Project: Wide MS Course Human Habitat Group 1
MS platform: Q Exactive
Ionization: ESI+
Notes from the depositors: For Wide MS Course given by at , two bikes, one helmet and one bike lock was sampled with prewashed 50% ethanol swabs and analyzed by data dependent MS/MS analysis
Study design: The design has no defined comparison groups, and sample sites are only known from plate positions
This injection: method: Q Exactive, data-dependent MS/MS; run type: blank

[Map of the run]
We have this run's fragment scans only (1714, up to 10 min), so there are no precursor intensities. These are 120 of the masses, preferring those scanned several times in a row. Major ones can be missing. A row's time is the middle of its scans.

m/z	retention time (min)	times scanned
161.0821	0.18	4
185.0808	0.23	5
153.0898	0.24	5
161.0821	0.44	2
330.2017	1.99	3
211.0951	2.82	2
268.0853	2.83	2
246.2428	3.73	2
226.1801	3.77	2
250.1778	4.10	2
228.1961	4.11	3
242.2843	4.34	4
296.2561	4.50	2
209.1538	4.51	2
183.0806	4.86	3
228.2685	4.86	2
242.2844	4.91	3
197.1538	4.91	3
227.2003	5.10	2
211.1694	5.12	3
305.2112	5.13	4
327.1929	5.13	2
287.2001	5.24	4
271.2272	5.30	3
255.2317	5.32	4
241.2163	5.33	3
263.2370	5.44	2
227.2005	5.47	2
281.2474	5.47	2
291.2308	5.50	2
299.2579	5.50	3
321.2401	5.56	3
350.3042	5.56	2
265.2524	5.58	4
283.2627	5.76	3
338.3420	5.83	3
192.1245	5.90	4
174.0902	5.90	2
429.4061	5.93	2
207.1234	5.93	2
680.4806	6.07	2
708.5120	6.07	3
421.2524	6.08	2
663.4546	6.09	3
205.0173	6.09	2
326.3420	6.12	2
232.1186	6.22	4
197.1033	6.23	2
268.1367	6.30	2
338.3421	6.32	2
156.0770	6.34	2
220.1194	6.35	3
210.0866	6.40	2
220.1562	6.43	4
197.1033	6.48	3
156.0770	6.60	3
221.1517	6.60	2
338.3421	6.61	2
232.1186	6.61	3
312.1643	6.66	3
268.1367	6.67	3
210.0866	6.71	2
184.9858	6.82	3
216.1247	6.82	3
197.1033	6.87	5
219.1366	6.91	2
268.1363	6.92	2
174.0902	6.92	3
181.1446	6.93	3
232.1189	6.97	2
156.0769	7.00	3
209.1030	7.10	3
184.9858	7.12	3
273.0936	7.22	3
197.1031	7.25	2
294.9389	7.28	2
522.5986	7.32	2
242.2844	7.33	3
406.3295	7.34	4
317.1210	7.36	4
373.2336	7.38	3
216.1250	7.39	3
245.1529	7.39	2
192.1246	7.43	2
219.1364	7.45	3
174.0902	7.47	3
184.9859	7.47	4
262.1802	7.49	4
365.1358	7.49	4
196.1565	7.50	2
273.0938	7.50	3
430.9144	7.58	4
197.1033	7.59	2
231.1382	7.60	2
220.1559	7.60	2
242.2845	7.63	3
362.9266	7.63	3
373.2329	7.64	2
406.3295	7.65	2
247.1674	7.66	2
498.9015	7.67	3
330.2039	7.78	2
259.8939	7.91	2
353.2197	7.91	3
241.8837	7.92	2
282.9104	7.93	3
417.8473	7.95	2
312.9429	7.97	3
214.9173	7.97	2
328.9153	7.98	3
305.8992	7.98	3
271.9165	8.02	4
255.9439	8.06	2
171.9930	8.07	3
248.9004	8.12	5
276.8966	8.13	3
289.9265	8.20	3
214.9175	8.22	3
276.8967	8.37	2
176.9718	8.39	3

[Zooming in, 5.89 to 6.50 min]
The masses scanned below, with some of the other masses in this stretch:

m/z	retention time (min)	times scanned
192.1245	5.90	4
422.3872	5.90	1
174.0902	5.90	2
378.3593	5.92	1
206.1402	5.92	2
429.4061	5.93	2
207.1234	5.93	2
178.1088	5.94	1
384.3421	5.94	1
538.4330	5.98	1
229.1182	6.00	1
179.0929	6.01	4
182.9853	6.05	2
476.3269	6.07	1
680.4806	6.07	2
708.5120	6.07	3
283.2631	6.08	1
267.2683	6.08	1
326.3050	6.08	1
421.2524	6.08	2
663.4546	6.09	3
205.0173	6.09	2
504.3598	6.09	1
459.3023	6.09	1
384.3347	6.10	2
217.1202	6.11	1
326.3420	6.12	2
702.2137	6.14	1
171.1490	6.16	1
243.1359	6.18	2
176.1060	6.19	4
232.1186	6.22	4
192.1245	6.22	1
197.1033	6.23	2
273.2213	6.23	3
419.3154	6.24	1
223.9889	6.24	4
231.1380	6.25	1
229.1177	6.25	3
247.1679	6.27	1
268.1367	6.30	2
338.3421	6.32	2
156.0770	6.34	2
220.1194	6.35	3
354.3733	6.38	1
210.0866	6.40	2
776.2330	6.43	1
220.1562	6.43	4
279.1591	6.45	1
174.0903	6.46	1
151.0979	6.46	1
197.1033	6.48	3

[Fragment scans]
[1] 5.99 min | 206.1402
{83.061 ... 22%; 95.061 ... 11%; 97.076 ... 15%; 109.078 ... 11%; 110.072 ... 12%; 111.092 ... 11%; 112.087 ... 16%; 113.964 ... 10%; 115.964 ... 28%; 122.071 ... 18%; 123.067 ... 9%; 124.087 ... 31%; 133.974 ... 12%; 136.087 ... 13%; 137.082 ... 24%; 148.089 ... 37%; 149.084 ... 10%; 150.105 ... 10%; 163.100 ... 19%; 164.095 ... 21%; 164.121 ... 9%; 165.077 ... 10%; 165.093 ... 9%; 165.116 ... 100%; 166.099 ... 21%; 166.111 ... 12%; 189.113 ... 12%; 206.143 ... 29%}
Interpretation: Best ion formula, uncertain: C10H16N5+. This spectrum alone may not be enough to confirm it. Much of the strong signal is not assigned to this ion.

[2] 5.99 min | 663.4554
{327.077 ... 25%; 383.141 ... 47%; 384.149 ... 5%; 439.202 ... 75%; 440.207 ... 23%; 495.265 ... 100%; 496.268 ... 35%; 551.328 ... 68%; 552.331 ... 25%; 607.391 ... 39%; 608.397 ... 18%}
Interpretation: Ion formula C42H64O4P+; adduct and structure open.

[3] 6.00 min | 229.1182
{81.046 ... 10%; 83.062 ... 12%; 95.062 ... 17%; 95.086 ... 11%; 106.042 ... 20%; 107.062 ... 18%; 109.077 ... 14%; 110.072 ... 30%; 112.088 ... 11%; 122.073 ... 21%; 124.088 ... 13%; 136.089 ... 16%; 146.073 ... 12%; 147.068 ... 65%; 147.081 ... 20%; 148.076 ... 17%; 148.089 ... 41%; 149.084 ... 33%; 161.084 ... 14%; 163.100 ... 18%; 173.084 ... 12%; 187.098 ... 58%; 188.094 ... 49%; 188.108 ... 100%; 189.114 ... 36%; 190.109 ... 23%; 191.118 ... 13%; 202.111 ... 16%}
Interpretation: Losses from the precursor: C6H10O4 to 83.062. By mass alone: 110.072 C5H8N3+, 95.086 C7H11+, 81.046 C4H5N2+. Possible markers: 110.072 (histidine immonium).

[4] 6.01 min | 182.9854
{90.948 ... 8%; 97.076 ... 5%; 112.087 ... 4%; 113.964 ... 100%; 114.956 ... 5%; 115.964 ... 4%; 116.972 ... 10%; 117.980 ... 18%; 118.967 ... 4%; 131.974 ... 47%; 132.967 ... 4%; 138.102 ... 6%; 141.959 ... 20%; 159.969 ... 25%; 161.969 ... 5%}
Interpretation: Reads as inorganic or metal-containing ion. (p = 0.80)

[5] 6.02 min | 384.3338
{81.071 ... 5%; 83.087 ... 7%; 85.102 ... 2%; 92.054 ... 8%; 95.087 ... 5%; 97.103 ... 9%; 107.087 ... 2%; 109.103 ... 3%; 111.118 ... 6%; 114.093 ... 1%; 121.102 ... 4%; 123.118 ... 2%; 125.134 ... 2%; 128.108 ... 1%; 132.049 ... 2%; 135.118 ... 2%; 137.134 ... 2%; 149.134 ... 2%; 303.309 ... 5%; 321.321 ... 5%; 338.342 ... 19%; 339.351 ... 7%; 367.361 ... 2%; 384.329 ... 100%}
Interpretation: By mass alone: 135.118 C10H15+, 125.134 C9H17+, 123.118 C9H15+, 121.102 C9H13+.

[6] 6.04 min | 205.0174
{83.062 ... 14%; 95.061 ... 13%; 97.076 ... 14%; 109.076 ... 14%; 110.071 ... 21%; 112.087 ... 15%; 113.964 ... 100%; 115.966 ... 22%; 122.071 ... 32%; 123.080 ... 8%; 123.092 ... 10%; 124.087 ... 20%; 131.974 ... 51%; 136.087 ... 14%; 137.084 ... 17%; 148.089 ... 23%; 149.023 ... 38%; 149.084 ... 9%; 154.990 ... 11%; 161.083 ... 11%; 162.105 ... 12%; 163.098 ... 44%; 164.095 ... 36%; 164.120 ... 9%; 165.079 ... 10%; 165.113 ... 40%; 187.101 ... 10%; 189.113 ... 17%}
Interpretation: Not annotated.

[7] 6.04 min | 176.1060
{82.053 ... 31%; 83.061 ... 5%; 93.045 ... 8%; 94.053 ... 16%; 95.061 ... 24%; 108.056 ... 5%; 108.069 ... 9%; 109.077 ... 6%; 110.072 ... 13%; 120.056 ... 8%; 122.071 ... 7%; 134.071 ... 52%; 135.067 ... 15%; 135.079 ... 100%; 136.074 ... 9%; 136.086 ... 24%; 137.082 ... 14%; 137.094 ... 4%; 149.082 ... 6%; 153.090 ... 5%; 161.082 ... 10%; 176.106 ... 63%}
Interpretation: By mass alone: 135.067 C6H7N4+, 134.071 C7H8N3+, 122.071 C6H8N3+, 120.056 C6H6N3+, 110.072 C5H8N3+, 109.077 C6H9N2+.

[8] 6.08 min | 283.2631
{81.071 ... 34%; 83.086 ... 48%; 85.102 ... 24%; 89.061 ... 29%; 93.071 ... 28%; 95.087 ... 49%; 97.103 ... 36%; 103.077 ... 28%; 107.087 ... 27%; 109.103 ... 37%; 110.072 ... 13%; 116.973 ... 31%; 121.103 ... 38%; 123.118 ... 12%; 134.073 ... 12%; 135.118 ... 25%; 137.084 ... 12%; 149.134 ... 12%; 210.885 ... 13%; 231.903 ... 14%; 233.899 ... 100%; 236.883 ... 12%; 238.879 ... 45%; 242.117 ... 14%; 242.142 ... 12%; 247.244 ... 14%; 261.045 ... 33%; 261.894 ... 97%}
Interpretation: Ion formula C18H35O2+; adduct and structure open. This scan alone may not settle the call. Much of the strong signal is not assigned to this ion.

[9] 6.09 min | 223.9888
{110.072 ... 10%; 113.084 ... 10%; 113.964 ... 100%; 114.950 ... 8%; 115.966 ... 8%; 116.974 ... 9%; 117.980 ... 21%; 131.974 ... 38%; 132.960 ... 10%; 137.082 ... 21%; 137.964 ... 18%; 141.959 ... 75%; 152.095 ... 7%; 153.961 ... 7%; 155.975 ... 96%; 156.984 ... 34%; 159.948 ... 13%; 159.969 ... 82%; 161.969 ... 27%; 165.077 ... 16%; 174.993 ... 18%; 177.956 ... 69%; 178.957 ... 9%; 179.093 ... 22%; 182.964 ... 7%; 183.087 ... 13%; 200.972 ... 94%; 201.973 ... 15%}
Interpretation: Reads as inorganic or metal-containing ion. (p = 0.80)

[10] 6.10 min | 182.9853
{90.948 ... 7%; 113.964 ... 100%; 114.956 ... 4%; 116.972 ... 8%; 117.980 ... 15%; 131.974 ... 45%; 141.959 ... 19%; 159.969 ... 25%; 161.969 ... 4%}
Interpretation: Reads as inorganic or metal-containing ion. (p = 0.80)

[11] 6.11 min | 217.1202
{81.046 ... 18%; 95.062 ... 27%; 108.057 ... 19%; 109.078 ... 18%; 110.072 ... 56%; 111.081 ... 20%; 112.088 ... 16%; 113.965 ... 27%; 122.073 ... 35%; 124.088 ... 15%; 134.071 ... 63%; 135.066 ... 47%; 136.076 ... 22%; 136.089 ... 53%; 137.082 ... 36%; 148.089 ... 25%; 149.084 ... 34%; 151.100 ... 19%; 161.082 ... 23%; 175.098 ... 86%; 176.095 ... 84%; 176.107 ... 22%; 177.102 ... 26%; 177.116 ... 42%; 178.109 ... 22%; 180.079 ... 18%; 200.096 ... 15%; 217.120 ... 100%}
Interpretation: Best ion formula, uncertain: C10H13N6+. This scan alone may not settle the call.

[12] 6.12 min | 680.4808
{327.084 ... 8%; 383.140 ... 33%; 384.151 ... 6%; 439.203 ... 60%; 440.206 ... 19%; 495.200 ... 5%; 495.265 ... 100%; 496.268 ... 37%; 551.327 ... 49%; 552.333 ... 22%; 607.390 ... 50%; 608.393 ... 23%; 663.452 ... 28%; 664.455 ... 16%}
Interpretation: Best ion formula, uncertain: C42H67NO4P+. This scan alone may not settle the call.

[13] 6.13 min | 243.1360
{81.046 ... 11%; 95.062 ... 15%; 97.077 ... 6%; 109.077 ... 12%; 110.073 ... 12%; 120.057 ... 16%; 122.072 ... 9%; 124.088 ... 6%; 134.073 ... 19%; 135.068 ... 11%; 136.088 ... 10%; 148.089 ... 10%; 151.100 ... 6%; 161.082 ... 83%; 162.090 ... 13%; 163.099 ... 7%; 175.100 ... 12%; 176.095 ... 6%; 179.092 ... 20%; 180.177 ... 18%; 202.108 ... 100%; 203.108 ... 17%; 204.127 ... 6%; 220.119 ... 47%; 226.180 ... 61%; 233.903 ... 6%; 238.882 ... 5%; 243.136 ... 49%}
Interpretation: Ion formula C12H15N6+; adduct and structure open. Another ion of the same compound would help confirm this.

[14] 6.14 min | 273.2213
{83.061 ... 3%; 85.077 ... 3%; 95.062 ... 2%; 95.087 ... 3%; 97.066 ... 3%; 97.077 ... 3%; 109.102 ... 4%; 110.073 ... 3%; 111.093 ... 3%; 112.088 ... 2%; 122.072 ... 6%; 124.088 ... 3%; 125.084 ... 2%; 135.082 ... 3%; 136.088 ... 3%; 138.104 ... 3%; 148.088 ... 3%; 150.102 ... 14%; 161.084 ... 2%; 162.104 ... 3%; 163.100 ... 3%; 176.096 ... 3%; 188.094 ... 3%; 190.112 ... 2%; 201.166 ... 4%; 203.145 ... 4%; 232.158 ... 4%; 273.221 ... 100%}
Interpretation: Best ion formula, uncertain: C19H29O+. This scan alone may not settle the call.

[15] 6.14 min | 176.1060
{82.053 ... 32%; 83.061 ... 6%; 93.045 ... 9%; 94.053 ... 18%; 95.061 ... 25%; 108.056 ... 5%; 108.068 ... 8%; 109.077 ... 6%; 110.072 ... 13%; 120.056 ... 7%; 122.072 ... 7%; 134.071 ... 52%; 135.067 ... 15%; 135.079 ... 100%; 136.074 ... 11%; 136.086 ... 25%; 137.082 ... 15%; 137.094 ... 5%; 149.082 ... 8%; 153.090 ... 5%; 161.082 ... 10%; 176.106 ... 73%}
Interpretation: By mass alone: 135.067 C6H7N4+, 134.071 C7H8N3+, 122.072 C6H8N3+, 120.056 C6H6N3+, 110.072 C5H8N3+, 109.077 C6H9N2+.

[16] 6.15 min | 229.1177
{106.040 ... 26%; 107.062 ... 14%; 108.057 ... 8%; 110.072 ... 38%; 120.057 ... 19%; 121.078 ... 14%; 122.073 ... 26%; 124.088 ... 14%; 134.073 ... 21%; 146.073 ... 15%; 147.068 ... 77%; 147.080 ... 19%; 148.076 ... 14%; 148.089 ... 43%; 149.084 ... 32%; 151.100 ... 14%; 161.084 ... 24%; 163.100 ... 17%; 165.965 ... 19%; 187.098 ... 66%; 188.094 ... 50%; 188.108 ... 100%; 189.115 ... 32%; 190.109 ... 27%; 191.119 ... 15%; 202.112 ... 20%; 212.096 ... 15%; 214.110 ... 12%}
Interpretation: By mass alone: 110.072 C5H8N3+, 106.040 C5H4N3+. Possible markers: 110.072 (histidine immonium).

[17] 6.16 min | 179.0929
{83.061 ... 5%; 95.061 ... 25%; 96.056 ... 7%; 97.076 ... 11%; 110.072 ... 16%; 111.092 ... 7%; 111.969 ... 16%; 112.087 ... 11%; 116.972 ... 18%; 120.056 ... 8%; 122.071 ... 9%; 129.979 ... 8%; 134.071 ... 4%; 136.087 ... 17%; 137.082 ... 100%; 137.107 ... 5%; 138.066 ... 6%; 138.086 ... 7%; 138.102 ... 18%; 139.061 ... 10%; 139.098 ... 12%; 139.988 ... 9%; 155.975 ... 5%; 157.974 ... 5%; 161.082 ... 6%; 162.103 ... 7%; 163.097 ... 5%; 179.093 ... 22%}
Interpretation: C8H11N4O+; most likely C8H10N4O as [M+H]+. No structure assigned. (p = 0.83).
Annotated peaks: 83.061 C4H7N2+; 95.061 C5H7N2+; 96.056 C4H6N3+; 97.076 C5H9N2+; 110.072 C5H8N3+; 111.092 C6H11N2+; 112.087 C5H10N3+; 120.056 C6H6N3+; 122.071 C6H8N3+; 134.071 C7H8N3+; 136.087 C7H10N3+; 137.082 C6H9N4+; 138.066 C6H8N3O+; 139.061 C5H7N4O+; 161.082 C8H9N4+; 179.093 precursor

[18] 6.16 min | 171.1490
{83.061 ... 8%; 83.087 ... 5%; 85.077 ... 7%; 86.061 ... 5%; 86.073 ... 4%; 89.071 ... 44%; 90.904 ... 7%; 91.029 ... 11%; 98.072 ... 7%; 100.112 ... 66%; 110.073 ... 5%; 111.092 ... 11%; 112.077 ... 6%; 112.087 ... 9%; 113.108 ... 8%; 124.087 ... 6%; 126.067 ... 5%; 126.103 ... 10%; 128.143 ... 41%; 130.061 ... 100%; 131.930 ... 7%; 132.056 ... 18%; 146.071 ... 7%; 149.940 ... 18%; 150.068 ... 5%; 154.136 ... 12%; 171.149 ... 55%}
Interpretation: Best ion formula, uncertain: C9H19N2O+. (p = 0.64).
Annotated peaks: 83.061 C4H7N2+; 89.071 C3H9N2O+; 100.112 C6H14N+; 111.092 C6H11N2+; 112.077 C6H10NO+; 113.108 C6H13N2+; 128.143 C8H18N+; 171.149 precursor

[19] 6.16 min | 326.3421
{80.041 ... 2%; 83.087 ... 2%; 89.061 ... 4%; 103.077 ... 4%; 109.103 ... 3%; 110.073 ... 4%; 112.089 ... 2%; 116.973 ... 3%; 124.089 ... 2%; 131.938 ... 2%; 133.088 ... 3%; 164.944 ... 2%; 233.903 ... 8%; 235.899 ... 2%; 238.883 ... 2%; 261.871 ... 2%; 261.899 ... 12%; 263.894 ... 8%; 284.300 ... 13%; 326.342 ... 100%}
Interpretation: Best ion formula, uncertain: C21H44NO+.

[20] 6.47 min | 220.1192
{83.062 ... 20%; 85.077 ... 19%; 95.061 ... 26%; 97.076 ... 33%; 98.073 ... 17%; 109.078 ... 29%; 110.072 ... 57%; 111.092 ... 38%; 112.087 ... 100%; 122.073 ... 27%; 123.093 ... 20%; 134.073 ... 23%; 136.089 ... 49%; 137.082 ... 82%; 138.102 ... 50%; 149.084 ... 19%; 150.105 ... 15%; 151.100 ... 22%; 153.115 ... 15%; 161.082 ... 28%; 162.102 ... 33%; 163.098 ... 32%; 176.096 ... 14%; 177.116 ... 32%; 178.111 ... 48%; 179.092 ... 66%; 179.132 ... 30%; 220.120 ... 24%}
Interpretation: Best ion formula, uncertain: C10H14N5O+. (p = 0.69).
Annotated peaks: 85.077 C4H9N2+; 95.061 C5H7N2+; 97.076 C5H9N2+; 110.072 C5H8N3+; 111.092 C6H11N2+; 112.087 C5H10N3+; 137.082 C6H9N4+; 138.102 C7H12N3+; 161.082 C8H9N4+; 162.102 C9H12N3+; 163.098 C8H11N4+; 179.092 C8H11N4O+; 220.120 precursor

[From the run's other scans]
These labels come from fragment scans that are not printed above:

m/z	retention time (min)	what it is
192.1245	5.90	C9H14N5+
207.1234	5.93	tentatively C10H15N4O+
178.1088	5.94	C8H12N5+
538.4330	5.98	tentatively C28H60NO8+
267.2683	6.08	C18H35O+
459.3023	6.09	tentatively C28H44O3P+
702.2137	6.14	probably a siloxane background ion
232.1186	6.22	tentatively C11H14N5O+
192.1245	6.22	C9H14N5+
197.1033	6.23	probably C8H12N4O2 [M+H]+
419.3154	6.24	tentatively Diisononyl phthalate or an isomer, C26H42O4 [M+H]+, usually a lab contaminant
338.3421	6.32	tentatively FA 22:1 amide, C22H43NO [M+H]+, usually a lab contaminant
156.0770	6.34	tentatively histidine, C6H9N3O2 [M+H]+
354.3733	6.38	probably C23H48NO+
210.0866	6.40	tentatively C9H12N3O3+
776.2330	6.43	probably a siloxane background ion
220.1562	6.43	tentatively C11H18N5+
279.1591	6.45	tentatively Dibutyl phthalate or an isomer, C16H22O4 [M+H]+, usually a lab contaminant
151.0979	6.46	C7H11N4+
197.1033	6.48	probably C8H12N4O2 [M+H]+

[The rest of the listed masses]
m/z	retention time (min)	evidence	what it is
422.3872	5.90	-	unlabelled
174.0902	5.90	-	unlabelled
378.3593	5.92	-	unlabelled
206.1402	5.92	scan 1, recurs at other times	tentatively C10H16N5+ (the spectrum may be mixed) (perhaps background, or a peak's tail)
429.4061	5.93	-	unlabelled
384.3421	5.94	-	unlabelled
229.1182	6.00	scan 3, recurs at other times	unlabelled (perhaps background, or a peak's tail)
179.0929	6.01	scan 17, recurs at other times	probably C8H10N4O [M+H]+ (perhaps background, or a peak's tail)
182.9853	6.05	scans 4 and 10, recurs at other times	probably an inorganic or metal-containing ion (perhaps background, or a peak's tail)
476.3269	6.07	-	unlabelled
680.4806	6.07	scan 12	tentatively C42H67NO4P+
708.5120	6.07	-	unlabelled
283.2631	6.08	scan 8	probably C18H35O2+ (the spectrum may be mixed)
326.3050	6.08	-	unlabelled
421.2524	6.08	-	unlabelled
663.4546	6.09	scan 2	probably C42H64O4P+
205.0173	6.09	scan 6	unlabelled
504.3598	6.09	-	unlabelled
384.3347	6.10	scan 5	unlabelled
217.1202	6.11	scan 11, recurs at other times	tentatively C10H13N6+ (perhaps background, or a peak's tail)
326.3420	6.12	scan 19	tentatively C21H44NO+
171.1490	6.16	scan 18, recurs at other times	tentatively C9H19N2O+ (perhaps background, or a peak's tail)
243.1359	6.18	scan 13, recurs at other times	probably C12H15N6+ (perhaps background, or a peak's tail)
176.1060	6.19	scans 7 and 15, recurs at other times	unlabelled (perhaps background, or a peak's tail)
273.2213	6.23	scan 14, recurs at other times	tentatively C19H29O+ (perhaps background, or a peak's tail)
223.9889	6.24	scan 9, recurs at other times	probably an inorganic or metal-containing ion (perhaps background, or a peak's tail)
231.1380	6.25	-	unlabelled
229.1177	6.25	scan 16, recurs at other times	unlabelled (perhaps background, or a peak's tail)
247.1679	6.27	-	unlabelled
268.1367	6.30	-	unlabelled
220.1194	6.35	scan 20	tentatively C10H14N5O+
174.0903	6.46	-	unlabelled